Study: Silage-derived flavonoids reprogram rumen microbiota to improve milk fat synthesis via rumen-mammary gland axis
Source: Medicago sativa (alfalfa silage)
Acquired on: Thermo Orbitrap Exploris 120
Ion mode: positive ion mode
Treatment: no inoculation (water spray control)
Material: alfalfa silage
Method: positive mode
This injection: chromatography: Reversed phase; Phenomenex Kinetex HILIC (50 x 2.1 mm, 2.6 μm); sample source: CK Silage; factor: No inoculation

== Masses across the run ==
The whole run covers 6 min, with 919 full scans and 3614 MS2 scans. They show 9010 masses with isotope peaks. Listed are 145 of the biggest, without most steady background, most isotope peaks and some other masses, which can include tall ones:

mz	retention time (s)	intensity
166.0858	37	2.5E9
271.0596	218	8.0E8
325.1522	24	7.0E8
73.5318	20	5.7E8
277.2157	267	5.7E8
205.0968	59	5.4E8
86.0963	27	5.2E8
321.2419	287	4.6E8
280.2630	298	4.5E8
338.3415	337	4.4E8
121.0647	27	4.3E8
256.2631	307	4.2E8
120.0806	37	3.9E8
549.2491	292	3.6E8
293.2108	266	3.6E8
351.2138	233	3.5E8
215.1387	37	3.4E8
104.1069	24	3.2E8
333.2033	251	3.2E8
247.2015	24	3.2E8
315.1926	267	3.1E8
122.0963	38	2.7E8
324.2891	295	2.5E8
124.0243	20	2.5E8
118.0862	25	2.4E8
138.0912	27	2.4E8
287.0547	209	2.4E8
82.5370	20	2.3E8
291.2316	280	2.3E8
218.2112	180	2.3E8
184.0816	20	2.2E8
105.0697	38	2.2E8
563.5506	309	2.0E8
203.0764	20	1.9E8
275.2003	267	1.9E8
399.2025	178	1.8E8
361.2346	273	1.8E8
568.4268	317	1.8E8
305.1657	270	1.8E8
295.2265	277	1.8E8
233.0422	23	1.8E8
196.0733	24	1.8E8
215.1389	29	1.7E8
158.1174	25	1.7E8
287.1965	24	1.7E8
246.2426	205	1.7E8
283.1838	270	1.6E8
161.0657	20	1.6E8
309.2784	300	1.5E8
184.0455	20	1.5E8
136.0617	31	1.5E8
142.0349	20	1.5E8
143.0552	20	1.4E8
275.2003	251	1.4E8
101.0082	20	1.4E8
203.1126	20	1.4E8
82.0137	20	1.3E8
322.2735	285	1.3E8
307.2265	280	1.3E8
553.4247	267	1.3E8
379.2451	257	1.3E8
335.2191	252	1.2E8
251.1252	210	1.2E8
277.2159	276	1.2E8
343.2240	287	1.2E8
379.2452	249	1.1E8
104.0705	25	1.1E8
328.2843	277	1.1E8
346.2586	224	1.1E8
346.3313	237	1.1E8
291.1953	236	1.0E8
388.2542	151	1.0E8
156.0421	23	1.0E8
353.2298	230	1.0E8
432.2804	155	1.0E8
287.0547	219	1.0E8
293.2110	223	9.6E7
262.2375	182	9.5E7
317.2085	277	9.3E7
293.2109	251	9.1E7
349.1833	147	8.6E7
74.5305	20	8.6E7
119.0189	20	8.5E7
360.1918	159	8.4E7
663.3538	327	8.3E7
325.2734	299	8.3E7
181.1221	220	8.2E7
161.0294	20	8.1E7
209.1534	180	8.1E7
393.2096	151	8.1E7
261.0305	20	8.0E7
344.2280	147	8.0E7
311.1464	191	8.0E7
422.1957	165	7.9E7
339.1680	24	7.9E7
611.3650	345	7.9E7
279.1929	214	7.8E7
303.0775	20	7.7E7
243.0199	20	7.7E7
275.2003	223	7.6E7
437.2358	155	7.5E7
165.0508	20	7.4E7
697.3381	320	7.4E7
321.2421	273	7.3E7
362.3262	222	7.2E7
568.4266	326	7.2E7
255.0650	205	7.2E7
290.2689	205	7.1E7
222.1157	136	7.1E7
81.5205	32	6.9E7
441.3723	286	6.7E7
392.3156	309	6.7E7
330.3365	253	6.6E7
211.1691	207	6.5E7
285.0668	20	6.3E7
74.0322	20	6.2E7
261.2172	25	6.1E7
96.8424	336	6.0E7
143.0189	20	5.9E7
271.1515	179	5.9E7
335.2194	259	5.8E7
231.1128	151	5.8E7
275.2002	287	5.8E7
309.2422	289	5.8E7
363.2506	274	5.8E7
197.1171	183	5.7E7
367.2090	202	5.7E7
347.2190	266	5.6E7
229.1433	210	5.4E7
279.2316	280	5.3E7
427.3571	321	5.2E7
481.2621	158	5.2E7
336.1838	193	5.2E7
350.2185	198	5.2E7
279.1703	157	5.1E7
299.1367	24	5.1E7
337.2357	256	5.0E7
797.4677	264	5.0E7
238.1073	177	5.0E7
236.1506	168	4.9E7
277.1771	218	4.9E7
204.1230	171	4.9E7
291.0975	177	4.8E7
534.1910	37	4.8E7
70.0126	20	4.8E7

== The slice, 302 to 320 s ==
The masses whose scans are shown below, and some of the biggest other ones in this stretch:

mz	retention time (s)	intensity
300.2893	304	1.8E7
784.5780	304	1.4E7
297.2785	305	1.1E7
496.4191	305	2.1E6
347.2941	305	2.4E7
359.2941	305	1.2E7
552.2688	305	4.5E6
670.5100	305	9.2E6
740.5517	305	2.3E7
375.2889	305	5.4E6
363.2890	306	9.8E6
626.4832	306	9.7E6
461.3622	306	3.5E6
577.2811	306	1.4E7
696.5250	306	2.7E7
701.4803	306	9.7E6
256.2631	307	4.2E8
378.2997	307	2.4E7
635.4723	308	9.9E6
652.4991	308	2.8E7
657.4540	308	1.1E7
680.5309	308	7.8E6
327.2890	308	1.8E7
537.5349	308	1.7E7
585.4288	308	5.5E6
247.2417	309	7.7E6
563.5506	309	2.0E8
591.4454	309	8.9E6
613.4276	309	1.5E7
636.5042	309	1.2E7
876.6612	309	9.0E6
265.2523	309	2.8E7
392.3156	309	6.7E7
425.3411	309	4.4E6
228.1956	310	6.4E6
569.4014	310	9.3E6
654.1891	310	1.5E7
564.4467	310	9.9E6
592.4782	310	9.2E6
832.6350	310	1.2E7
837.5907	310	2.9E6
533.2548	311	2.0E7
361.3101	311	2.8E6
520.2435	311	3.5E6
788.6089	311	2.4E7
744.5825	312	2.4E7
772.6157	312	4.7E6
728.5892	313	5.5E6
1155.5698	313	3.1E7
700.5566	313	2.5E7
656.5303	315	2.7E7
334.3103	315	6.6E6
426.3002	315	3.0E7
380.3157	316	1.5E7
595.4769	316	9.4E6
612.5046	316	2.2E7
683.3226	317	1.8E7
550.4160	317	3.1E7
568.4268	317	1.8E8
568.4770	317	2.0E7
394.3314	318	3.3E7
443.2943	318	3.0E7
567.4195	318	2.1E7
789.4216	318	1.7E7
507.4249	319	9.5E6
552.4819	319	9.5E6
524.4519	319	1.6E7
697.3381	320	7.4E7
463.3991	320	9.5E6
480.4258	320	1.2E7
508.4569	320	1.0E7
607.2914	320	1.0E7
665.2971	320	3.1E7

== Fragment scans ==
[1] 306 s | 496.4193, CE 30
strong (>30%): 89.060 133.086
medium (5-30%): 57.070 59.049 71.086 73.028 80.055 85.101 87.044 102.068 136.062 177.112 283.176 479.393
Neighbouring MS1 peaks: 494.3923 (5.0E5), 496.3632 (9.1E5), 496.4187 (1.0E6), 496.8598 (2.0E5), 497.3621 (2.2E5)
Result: [M+NH4]+ of C26H54O7; a weak lead is 3,6,9,12,15,18-Hexaoxadotriacontan-1-ol, CCCCCCCCCCCCCCOCCOCCOCCOCCOCCOCCO or something close to it. Estimated probability 0.56. Class: Organooxygen compounds. The spectrum may be mixed.
Assigned peaks:
- 57.070 C4H9+
- 59.049 C3H7O+
- 71.086 C5H11+
- 73.028 C3H5O2+
- 85.101 C6H13+
- 87.044 C4H7O2+
- 283.176 C12H27O7+
- 479.393 C26H55O7+ loss of NH3

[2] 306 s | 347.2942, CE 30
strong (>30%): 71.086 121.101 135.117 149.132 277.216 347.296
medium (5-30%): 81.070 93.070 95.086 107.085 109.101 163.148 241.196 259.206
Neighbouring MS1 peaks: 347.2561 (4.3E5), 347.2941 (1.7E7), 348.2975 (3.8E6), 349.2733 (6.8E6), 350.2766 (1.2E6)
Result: Composition C23H39O2+; not identified further. Estimated probability 0.98.
Assigned peaks:
- 71.086 C5H11+
- 81.070 C6H9+
- 93.070 C7H9+
- 95.086 C7H11+
- 107.085 C8H11+
- 109.101 C8H13+
- 121.101 C9H13+
- 135.117 C10H15+
- 149.132 C11H17+
- 163.148 C12H19+
- 259.206 C18H27O+ loss of C5H12O
- 277.216 C18H29O2+ loss of C5H10
- 347.296 precursor

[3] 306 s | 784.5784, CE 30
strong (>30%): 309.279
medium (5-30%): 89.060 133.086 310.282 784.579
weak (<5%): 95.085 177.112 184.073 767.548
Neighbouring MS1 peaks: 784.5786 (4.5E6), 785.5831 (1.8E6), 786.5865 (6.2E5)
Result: C40H82NO13+; most likely C40H78O13 as [M+NH4]+. No structure assigned. Estimated probability 0.98.
Assigned peaks:
- 89.060 C4H9O2+
- 133.086 C6H13O3+
- 309.279 C20H37O2+
- 784.579 precursor
Chance of each structure for C40H78O13 [M+NH4]+:
- CCCCCCCCC=CCCCCCCCC(=O)OCCOCCOCCOCCOCCOCCOCCOCCOCCOCCOCCO (in silico) (0.20)
- something else (0.80)

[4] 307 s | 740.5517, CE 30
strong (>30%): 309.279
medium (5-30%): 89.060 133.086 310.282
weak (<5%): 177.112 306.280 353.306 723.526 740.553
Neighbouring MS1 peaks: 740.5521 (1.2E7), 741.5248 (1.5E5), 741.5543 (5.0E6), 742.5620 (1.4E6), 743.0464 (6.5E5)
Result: C38H78NO12+; most likely C38H74O12 as [M+NH4]+. No structure assigned. Estimated probability 1.00. Class: Fatty Acyls.
Assigned peaks:
- 89.060 C4H9O2+
- 133.086 C6H13O3+
- 309.279 C20H37O2+
- 740.553 precursor
Chance of each structure for C38H74O12 [M+NH4]+:
- CCCCCCCCC=CCCCCCCCC(=O)OCCOCCOCCOCCOCCOCCOCCOCCOCCOCCO (in silico) (0.22)
- something else (0.78)

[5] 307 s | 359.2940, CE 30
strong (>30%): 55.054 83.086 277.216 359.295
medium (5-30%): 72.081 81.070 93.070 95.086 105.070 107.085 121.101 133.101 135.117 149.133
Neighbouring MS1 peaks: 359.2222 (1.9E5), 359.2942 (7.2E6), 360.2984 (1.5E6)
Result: Composition C24H39O2+; not identified further. Estimated probability 0.99.
Assigned peaks:
- 55.054 C4H7+
- 81.070 C6H9+
- 83.086 C6H11+
- 93.070 C7H9+
- 95.086 C7H11+
- 105.070 C8H9+
- 107.085 C8H11+
- 121.101 C9H13+
- 133.101 C10H13+
- 135.117 C10H15+
- 149.133 C11H17+
- 277.216 C18H29O2+ loss of C6H10
- 359.295 precursor

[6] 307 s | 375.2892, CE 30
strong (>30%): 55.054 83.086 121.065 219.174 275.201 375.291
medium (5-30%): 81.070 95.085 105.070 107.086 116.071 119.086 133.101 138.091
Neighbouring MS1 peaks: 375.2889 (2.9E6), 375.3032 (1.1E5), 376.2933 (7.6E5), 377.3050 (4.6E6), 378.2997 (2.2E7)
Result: Low-mass fragments fit 138.091 C8H12NO+, 133.101 C10H13+, 121.065 C8H9O+, 119.086 C9H11+, 116.071 C5H10NO2+, 107.086 C8H11+, 105.070 C8H9+, 95.085 C7H11+, 83.086 C6H11+, 81.070 C6H9+, 55.054 C4H7+.

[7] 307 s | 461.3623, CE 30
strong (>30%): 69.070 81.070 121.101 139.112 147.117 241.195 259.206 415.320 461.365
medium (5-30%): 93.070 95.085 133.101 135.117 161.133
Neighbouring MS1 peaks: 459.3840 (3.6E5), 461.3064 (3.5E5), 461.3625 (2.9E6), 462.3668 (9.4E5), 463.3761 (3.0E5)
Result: Tentative composition C29H49O4+. Estimated probability 0.87.
Assigned peaks:
- 69.070 C5H9+
- 81.070 C6H9+
- 93.070 C7H9+
- 95.085 C7H11+
- 121.101 C9H13+
- 133.101 C10H13+
- 135.117 C10H15+
- 139.112 C9H15O+
- 147.117 C11H15+
- 161.133 C12H17+
- 241.195 C18H25+
- 259.206 C18H27O+
- 415.320 C27H43O3+ loss of C2H6O
- 461.365 precursor

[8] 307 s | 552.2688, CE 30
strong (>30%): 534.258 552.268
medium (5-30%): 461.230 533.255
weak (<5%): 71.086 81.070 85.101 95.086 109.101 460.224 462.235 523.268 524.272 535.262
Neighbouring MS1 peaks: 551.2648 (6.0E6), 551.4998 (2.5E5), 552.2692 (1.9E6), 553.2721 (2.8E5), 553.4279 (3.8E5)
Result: Tentative composition C33H35N4O4+. The selected precursor is its M+1 isotope peak.

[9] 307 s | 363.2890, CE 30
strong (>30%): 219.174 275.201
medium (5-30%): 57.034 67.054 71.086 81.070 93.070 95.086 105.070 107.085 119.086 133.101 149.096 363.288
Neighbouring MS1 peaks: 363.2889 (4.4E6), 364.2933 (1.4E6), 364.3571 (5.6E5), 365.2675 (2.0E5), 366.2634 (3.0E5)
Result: Formula only (level 4): C23H38O3, [M+H]+.
Assigned peaks:
- 57.034 C3H5O+
- 67.054 C5H7+
- 71.086 C5H11+
- 81.070 C6H9+
- 93.070 C7H9+
- 95.086 C7H11+
- 105.070 C8H9+
- 107.085 C8H11+
- 119.086 C9H11+
- 133.101 C10H13+
- 149.096 C10H13O+
- 219.174 C15H23O+
- 275.201 C18H27O2+ loss of C5H12O
- 363.288 precursor

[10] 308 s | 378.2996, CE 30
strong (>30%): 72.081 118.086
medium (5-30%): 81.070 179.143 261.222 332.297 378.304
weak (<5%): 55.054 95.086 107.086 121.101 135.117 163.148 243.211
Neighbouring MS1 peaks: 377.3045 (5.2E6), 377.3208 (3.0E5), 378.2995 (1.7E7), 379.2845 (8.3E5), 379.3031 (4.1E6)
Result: Composition C23H40NO3+; not identified further. Estimated probability 1.00. Class: Carboxylic acids and derivatives.
Assigned peaks:
- 72.081 C4H10N+
- 81.070 C6H9+
- 95.086 C7H11+
- 118.086 C5H12NO2+
- 135.117 C10H15+
- 179.143 C12H19O+
- 243.211 C18H27+
- 261.222 C18H29O+
- 378.304 precursor

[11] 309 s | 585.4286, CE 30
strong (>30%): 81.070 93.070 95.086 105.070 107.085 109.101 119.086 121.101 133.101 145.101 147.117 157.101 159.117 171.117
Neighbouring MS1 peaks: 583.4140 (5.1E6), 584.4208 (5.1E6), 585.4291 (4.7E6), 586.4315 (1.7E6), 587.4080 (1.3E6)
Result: [M+H]+ of C40H56O3. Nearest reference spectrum Antheraxanthin, CC(C=CC=C(C)C=CC1=C(C)CC(O)CC1(C)C)=CC=CC=C(C)C=CC=C(C)C=CC12OC1(C)CC(O)CC2(C)C; the fit is partial, so an isomer is as likely. Compound class: Prenol lipids.
Assigned peaks:
- 93.070 C7H9+
- 95.086 C7H11+
- 105.070 C8H9+
- 107.085 C8H11+
- 109.101 C8H13+
- 119.086 C9H11+
- 121.101 C9H13+
- 133.101 C10H13+
- 145.101 C11H13+
- 147.117 C11H15+
- 157.101 C12H13+
- 159.117 C12H15+
- 171.117 C13H15+

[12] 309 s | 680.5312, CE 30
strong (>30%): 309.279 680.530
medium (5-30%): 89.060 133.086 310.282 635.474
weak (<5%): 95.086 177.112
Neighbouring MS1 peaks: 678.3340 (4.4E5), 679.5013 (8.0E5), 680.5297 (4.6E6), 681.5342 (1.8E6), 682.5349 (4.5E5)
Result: C36H74NO10+; most likely C36H70O10 as [M+NH4]+. No structure assigned. Estimated probability 0.98.
Assigned peaks:
- 309.279 C20H37O2+
- 635.474 C34H67O10+ loss of C2H7N
- 680.530 precursor
Chance of each structure for C36H70O10 [M+NH4]+:
- CCCCCCCCC=CCCCCCCCC(=O)OCCOCCOCCOCCOCCOCCOCCOCCOCC (in silico) (0.20)
- something else (0.80)

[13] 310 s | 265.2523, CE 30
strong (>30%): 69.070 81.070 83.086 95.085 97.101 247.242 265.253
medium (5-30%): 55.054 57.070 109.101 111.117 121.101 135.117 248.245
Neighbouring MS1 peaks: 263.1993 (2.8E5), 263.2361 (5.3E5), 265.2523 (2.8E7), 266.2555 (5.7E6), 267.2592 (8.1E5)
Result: Composition C18H33O+; not identified further. Estimated probability 1.00. Class: Fatty Acyls.
Assigned peaks:
- 55.054 C4H7+
- 57.070 C4H9+
- 69.070 C5H9+
- 81.070 C6H9+
- 83.086 C6H11+
- 95.085 C7H11+
- 97.101 C7H13+
- 109.101 C8H13+
- 111.117 C8H15+
- 121.101 C9H13+
- 135.117 C10H15+
- 247.242 C18H31+ loss of H2O
- 265.253 precursor

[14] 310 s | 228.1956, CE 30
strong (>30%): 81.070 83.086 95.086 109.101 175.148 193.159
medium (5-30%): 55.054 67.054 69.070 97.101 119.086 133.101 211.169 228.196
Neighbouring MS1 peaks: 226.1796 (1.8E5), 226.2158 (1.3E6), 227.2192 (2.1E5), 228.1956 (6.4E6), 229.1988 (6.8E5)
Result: Composition C13H26NO2+; not identified further. Estimated probability 1.00. Class: Fatty Acyls.
Assigned peaks:
- 55.054 C4H7+
- 67.054 C5H7+
- 69.070 C5H9+
- 81.070 C6H9+
- 83.086 C6H11+
- 95.086 C7H11+
- 97.101 C7H13+
- 109.101 C8H13+
- 119.086 C9H11+
- 133.101 C10H13+
- 175.148 C13H19+ loss of 2 H2O + NH3
- 193.159 C13H21O+ loss of H2O + NH3
- 211.169 C13H23O2+ loss of NH3
- 228.196 precursor

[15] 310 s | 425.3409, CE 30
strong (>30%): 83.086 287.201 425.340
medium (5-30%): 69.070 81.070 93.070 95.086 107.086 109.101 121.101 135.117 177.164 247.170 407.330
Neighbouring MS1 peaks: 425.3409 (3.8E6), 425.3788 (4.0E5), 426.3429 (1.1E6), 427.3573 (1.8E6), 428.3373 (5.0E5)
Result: Composition C29H45O2+; not identified further. Estimated probability 0.99.
Assigned peaks:
- 69.070 C5H9+
- 81.070 C6H9+
- 83.086 C6H11+
- 93.070 C7H9+
- 95.086 C7H11+
- 107.086 C8H11+
- 109.101 C8H13+
- 121.101 C9H13+
- 135.117 C10H15+
- 177.164 C13H21+
- 247.170 C16H23O2+
- 287.201 C19H27O2+
- 407.330 C29H43O+ loss of H2O
- 425.340 precursor

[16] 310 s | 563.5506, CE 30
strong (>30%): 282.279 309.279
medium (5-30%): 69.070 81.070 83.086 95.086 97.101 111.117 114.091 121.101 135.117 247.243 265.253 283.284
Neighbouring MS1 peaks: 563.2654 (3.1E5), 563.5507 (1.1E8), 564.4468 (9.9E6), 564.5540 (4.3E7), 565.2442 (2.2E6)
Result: Composition C36H71N2O2+; not identified further. Estimated probability 0.91.
Assigned peaks:
- 69.070 C5H9+
- 81.070 C6H9+
- 83.086 C6H11+
- 95.086 C7H11+
- 97.101 C7H13+
- 111.117 C8H15+
- 114.091 C6H12NO+
- 121.101 C9H13+
- 135.117 C10H15+
- 247.243 C18H31+
- 265.253 C18H33O+
- 282.279 C18H36NO+
- 309.279 C20H37O2+

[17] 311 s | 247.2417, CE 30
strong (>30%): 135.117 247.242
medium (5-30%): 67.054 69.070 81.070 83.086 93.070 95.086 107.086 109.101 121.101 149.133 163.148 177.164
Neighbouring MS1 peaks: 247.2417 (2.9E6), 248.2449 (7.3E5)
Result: Elutes with scan 13, which has this ion among its fragments, so it may be a piece formed before the scan. From this scan alone: Composition C18H31+; not identified further. Estimated probability 1.00.
Assigned peaks:
- 67.054 C5H7+
- 69.070 C5H9+
- 81.070 C6H9+
- 83.086 C6H11+
- 93.070 C7H9+
- 95.086 C7H11+
- 107.086 C8H11+
- 109.101 C8H13+
- 121.101 C9H13+
- 135.117 C10H15+
- 149.133 C11H17+ loss of C7H14
- 163.148 C12H19+ loss of C6H12
- 177.164 C13H21+ loss of C5H10
- 247.242 precursor

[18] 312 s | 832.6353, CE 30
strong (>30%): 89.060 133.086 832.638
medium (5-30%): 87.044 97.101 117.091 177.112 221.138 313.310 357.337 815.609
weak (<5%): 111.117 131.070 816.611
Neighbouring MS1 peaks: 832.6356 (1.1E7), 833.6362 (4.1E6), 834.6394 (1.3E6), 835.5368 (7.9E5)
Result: C42H90NO14+; most likely C42H86O14 as [M+NH4]+. No structure assigned. Estimated probability 0.94. Class: Organooxygen compounds.
Assigned peaks:
- 87.044 C4H7O2+
- 89.060 C4H9O2+
- 97.101 C7H13+
- 117.091 C6H13O2+
- 133.086 C6H13O3+
- 177.112 C8H17O4+
- 221.138 C10H21O5+
- 313.310 C20H41O2+
- 357.337 C22H45O3+
- 815.609 C42H87O14+ loss of NH3
- 832.638 precursor

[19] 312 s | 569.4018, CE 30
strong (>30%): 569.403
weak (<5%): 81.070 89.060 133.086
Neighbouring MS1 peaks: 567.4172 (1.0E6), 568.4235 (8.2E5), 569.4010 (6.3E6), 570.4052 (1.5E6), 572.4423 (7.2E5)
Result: C30H58NaO8+; most likely C30H58O8 as [M+Na]+. No structure assigned. Estimated probability 0.92. Class: Fatty Acyls. This ion alone may not settle the call.
Assigned peaks:
- 81.070 C6H9+
- 569.403 precursor

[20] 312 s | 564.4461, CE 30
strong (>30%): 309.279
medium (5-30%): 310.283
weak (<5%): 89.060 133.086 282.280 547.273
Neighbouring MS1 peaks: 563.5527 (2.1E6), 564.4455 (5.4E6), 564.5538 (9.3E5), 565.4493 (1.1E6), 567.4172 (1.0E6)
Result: Elutes with scan 19, and the two masses fit one molecule, C30H58O8, as [M+Na]+ there and [M+NH4]+ here. Likely CCCCCCCCC=CCCCCCCCC(=O)OCCOCCOCCOCCOCCOCCO or a close isomer (C30H58O8, [M+NH4]+). Estimated probability 0.73. Class: Fatty Acyls.
Assigned peaks:
- 309.279 C20H37O2+

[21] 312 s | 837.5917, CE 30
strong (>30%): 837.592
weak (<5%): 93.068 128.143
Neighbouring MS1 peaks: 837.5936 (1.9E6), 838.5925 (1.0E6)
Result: Comes out with scan 18, and together they fit one molecule, C42H86O14, as [M+NH4]+ there and [M+Na]+ here. So this ion is probably C42H86NaO14+.

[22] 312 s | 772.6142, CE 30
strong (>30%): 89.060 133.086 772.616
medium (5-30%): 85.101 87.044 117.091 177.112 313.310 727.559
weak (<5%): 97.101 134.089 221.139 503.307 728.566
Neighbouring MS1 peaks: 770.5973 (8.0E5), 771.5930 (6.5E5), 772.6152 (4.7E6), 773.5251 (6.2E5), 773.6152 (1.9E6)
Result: [M+NH4]+ of C40H82O12; a weak lead is CCCCCCCCCCCCCCCCCCOCCOCCOCCOCCOCCOCCOCCOCCOCCOCCOCCO or something close to it. Estimated probability 0.69. Class: Organooxygen compounds.
Assigned peaks:
- 85.101 C6H13+
- 87.044 C4H7O2+
- 89.060 C4H9O2+
- 97.101 C7H13+
- 117.091 C6H13O2+
- 133.086 C6H13O3+
- 177.112 C8H17O4+
- 221.139 C10H21O5+
- 313.310 C20H41O2+
- 503.307 C22H47O12+
- 772.616 precursor

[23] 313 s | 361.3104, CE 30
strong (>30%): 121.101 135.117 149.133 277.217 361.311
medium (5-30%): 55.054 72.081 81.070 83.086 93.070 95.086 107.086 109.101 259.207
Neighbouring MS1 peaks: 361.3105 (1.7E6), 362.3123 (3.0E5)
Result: C24H41O2+; most likely C24H40O2 as [M+H]+. No structure assigned. Estimated probability 0.77.
Assigned peaks:
- 55.054 C4H7+
- 81.070 C6H9+
- 83.086 C6H11+
- 93.070 C7H9+
- 95.086 C7H11+
- 107.086 C8H11+
- 109.101 C8H13+
- 121.101 C9H13+
- 135.117 C10H15+
- 149.133 C11H17+
- 259.207 C18H27O+
- 277.217 C18H29O2+ loss of C6H12
- 361.311 precursor

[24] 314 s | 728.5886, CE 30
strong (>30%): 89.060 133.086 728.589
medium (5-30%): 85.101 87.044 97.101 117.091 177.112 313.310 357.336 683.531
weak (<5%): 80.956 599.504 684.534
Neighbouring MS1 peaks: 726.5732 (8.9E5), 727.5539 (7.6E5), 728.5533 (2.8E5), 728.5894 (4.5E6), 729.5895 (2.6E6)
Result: [M+NH4]+ of C38H78O11; a weak lead is CCCCCCCCCCCCCCCCCCOCCOCCOCCOCCOCCOCCOCCOCCOCCOCCO or something close to it. Estimated probability 0.51. Class: Organooxygen compounds.
Assigned peaks:
- 85.101 C6H13+
- 87.044 C4H7O2+
- 97.101 C7H13+
- 117.091 C6H13O2+
- 313.310 C20H41O2+
- 357.336 C22H45O3+
- 683.531 C36H75O11+ loss of C2H7N
- 728.589 precursor

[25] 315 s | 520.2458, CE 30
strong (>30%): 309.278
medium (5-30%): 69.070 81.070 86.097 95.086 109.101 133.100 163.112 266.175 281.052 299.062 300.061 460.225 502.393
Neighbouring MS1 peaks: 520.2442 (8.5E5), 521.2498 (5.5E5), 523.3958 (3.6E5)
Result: Losses from the precursor: C2H4O2 to 460.225. Low-mass fragments fit 163.112 C11H15O+, 109.101 C8H13+, 95.086 C7H11+, 86.097 C5H12N+, 81.070 C6H9+, 69.070 C5H9+. Often a marker: 86.097 (leucine or isoleucine immonium); isomers are possible.

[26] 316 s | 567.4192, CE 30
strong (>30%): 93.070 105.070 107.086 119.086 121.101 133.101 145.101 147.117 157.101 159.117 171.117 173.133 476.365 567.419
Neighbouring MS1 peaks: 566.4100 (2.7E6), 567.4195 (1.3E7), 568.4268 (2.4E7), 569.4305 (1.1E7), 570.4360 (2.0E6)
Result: C40H54O2, [M+H]+: Diatoxanthin or an isomer (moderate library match). CC(C#CC1=C(C)CC(O)CC1(C)C)=CC=CC(C)=CC=CC=C(C)C=CC=C(C)C=CC1=C(C)CC(O)CC1(C)C. Compound class: Lipids and lipid-like molecules > Prenol lipids.
Assigned peaks:
- 105.070 C8H9+
- 107.086 C8H11+
- 119.086 C9H11+
- 121.101 C9H13+
- 133.101 C10H13+
- 145.101 C11H13+
- 147.117 C11H15+
- 157.101 C12H13+
- 159.117 C12H15+
- 171.117 C13H15+
- 173.133 C13H17+
- 567.419 precursor

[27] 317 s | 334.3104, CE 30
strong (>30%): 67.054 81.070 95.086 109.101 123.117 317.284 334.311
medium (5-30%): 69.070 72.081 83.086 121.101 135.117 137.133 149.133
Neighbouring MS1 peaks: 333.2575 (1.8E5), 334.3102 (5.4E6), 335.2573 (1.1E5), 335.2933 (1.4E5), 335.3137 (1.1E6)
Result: Composition C22H40NO+; not identified further. Estimated probability 1.00. Class: Fatty Acyls.
Assigned peaks:
- 67.054 C5H7+
- 69.070 C5H9+
- 72.081 C4H10N+
- 81.070 C6H9+
- 83.086 C6H11+
- 95.086 C7H11+
- 109.101 C8H13+
- 121.101 C9H13+
- 123.117 C9H15+
- 135.117 C10H15+
- 137.133 C10H17+
- 149.133 C11H17+
- 317.284 C22H37O+ loss of NH3
- 334.311 precursor

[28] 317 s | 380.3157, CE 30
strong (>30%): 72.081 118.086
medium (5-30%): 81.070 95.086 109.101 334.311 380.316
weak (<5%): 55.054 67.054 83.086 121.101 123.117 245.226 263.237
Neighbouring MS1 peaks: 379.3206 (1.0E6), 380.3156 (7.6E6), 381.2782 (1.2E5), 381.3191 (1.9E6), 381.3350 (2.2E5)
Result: C23H42NO3+; most likely C23H41NO3 as [M+H]+. No structure assigned. Estimated probability 0.97. Class: Carboxylic acids and derivatives.
Assigned peaks:
- 55.054 C4H7+
- 67.054 C5H7+
- 72.081 C4H10N+
- 81.070 C6H9+
- 95.086 C7H11+
- 109.101 C8H13+
- 118.086 C5H12NO2+
- 245.226 C18H29+
- 263.237 C18H31O+
- 334.311 C22H40NO+ loss of CH2O2
- 380.316 precursor

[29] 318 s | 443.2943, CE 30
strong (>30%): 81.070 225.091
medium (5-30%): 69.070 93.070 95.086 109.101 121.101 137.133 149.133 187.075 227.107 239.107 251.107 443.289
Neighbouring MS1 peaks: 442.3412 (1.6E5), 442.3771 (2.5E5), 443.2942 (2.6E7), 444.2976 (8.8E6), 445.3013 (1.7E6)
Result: Composition C31H39O2+; not identified further. Estimated probability 0.95. Class: Prenol lipids.
Assigned peaks:
- 69.070 C5H9+
- 81.070 C6H9+
- 93.070 C7H9+
- 95.086 C7H11+
- 109.101 C8H13+
- 121.101 C9H13+
- 137.133 C10H17+
- 149.133 C11H17+
- 187.075 C12H11O2+
- 225.091 C15H13O2+
- 227.107 C15H15O2+
- 239.107 C16H15O2+
- 251.107 C17H15O2+

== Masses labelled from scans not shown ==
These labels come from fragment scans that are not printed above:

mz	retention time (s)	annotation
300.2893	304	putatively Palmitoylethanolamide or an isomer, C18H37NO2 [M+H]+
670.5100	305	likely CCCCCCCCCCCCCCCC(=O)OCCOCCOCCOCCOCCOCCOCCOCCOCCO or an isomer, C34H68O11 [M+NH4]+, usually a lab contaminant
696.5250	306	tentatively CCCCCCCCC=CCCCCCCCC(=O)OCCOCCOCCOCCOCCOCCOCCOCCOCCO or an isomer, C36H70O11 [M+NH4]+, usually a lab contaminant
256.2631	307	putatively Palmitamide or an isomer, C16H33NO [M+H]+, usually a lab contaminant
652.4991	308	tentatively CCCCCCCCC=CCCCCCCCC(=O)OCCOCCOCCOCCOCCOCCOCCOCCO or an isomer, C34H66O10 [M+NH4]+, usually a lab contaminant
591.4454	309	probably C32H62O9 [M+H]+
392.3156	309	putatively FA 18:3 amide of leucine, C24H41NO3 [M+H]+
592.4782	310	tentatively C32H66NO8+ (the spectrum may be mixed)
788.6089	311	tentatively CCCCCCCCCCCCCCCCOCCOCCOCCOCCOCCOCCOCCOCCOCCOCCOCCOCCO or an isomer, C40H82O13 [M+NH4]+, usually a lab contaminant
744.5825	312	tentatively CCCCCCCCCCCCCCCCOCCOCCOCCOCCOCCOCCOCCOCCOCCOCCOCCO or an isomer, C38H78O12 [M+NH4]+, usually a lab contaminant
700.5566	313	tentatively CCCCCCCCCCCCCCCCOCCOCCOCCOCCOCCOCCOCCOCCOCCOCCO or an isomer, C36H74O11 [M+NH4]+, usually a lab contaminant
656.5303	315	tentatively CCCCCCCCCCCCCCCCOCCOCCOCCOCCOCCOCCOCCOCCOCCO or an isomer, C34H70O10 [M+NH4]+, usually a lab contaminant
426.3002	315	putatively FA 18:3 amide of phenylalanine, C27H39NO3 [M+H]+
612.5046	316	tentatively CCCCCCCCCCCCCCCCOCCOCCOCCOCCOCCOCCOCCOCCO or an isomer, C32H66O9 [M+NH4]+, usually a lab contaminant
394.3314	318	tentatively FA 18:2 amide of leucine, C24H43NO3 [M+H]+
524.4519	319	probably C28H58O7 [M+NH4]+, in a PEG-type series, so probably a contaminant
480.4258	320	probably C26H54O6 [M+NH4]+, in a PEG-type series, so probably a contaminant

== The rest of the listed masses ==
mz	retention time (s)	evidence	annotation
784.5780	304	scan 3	probably C40H78O13 [M+NH4]+
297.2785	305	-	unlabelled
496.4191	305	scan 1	tentatively 3,6,9,12,15,18-Hexaoxadotriacontan-1-ol or an isomer, C26H54O7 [M+NH4]+ (the spectrum may be mixed), usually a lab contaminant
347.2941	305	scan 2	C23H39O2+
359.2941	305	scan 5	C24H39O2+
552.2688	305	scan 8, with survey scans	probably an isotope peak of 551.2647
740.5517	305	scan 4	probably C38H74O12 [M+NH4]+
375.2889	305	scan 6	unlabelled
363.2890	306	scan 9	probably C23H38O3 [M+H]+
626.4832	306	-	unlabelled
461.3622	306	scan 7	tentatively C29H49O4+
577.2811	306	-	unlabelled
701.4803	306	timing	probably [M+Na]+ of the molecule that gives 696.5250 (C36H70O11), usually a lab contaminant
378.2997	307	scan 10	C23H40NO3+
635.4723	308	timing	probably [M+H]+ of the molecule that gives 652.4991 (C34H66O10), usually a lab contaminant
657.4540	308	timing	probably [M+Na]+ of the molecule that gives 652.4991 (C34H66O10), usually a lab contaminant
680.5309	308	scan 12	probably C36H70O10 [M+NH4]+
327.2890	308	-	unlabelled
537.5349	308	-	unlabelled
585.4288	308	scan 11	tentatively Antheraxanthin or an isomer, C40H56O3 [M+H]+
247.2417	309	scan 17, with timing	C18H31+, probably an in-source fragment of the molecule that gives 563.5506 (C36H71N2O2+)
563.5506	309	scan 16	C36H71N2O2+
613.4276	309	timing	probably [M+Na]+ of the molecule that gives 591.4454 (C32H62O9)
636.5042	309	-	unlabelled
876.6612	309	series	probably an ethoxylated polymer, in a series 44.026 Da apart in neutral mass
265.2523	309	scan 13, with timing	C18H33O+, probably an in-source fragment of the molecule that gives 563.5506 (C36H71N2O2+)
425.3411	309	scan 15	C29H45O2+
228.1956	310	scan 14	C13H26NO2+
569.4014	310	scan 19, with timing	probably [M+Na]+ of the molecule that gives 564.4467 (likely CCCCCCCCC=CCCCCCCCC(=O)OCCOCCOCCOCCOCCOCCO or an isomer), usually a lab contaminant
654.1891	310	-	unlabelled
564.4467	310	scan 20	likely CCCCCCCCC=CCCCCCCCC(=O)OCCOCCOCCOCCOCCOCCO or an isomer, C30H58O8 [M+NH4]+, usually a lab contaminant
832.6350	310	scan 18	probably C42H86O14 [M+NH4]+, in a PEG-type series, so probably a contaminant
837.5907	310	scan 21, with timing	probably [M+Na]+ of the molecule that gives 832.6350 (C42H86O14), in a PEG-type series, so probably a contaminant
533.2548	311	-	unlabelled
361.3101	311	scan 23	probably C24H40O2 [M+H]+
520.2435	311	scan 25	unlabelled
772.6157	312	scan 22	tentatively CCCCCCCCCCCCCCCCCCOCCOCCOCCOCCOCCOCCOCCOCCOCCOCCOCCO or an isomer, C40H82O12 [M+NH4]+, usually a lab contaminant
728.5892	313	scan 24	tentatively CCCCCCCCCCCCCCCCCCOCCOCCOCCOCCOCCOCCOCCOCCOCCOCCO or an isomer, C38H78O11 [M+NH4]+, usually a lab contaminant
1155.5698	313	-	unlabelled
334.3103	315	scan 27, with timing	C22H40NO+, probably an in-source fragment of the molecule that gives 380.3157 (C23H41NO3)
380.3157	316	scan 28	probably C23H41NO3 [M+H]+
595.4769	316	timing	probably [M+H]+ of the molecule that gives 612.5046 (tentatively CCCCCCCCCCCCCCCCOCCOCCOCCOCCOCCOCCOCCOCCO or an isomer), usually a lab contaminant
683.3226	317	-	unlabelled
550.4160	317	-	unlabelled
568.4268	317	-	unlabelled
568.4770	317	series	probably an ethoxylated polymer, in a series 44.026 Da apart in neutral mass
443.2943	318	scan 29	C31H39O2+
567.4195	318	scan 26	tentatively Diatoxanthin or an isomer, C40H54O2 [M+H]+
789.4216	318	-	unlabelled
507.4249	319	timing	probably [M+H]+ of the molecule that gives 524.4519 (C28H58O7), in a PEG-type series, so probably a contaminant
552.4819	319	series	probably an ethoxylated polymer, in a series 44.026 Da apart in neutral mass
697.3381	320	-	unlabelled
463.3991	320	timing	probably [M+H]+ of the molecule that gives 480.4258 (C26H54O6), in a PEG-type series, so probably a contaminant
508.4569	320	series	probably an ethoxylated polymer, in a series 44.026 Da apart in neutral mass
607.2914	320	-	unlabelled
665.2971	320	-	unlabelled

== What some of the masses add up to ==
- At 306 s, 2 masses probably come from one molecule, tentatively CCCCCCCCC=CCCCCCCCC(=O)OCCOCCOCCOCCOCCOCCOCCOCCOCCO or an isomer (C36H70O11), usually a lab contaminant: 696.5250 [M+NH4]+ and 701.4803 [M+Na]+.
- At 308 s, 3 masses probably come from one molecule, tentatively CCCCCCCCC=CCCCCCCCC(=O)OCCOCCOCCOCCOCCOCCOCCOCCO or an isomer (C34H66O10), usually a lab contaminant: 652.4991 [M+NH4]+, 635.4723 [M+H]+ and 657.4540 [M+Na]+.
- At 309 s, 2 masses probably come from one molecule, C32H62O9: 591.4454 [M+H]+ and 613.4276 [M+Na]+.
- At 310 s, 2 masses probably come from one molecule, likely CCCCCCCCC=CCCCCCCCC(=O)OCCOCCOCCOCCOCCOCCO or an isomer (C30H58O8), usually a lab contaminant: 564.4467 [M+NH4]+ and 569.4014 [M+Na]+.
- At 310 s, 2 masses probably come from one molecule, C42H86O14, in a PEG-type series, so probably a contaminant: 832.6350 [M+NH4]+ and 837.5907 [M+Na]+.
- At 316 s, 2 masses probably come from one molecule, tentatively CCCCCCCCCCCCCCCCOCCOCCOCCOCCOCCOCCOCCOCCO or an isomer (C32H66O9), usually a lab contaminant: 612.5046 [M+NH4]+ and 595.4769 [M+H]+.
- At 316 s, 2 masses probably come from one molecule, C23H41NO3: 380.3157 [M+H]+ and 334.3103 fragment.
- At 319 s, 2 masses probably come from one molecule, C28H58O7, in a PEG-type series, so probably a contaminant: 524.4519 [M+NH4]+ and 507.4249 [M+H]+.
- At 320 s, 2 masses probably come from one molecule, C26H54O6, in a PEG-type series, so probably a contaminant: 480.4258 [M+NH4]+ and 463.3991 [M+H]+.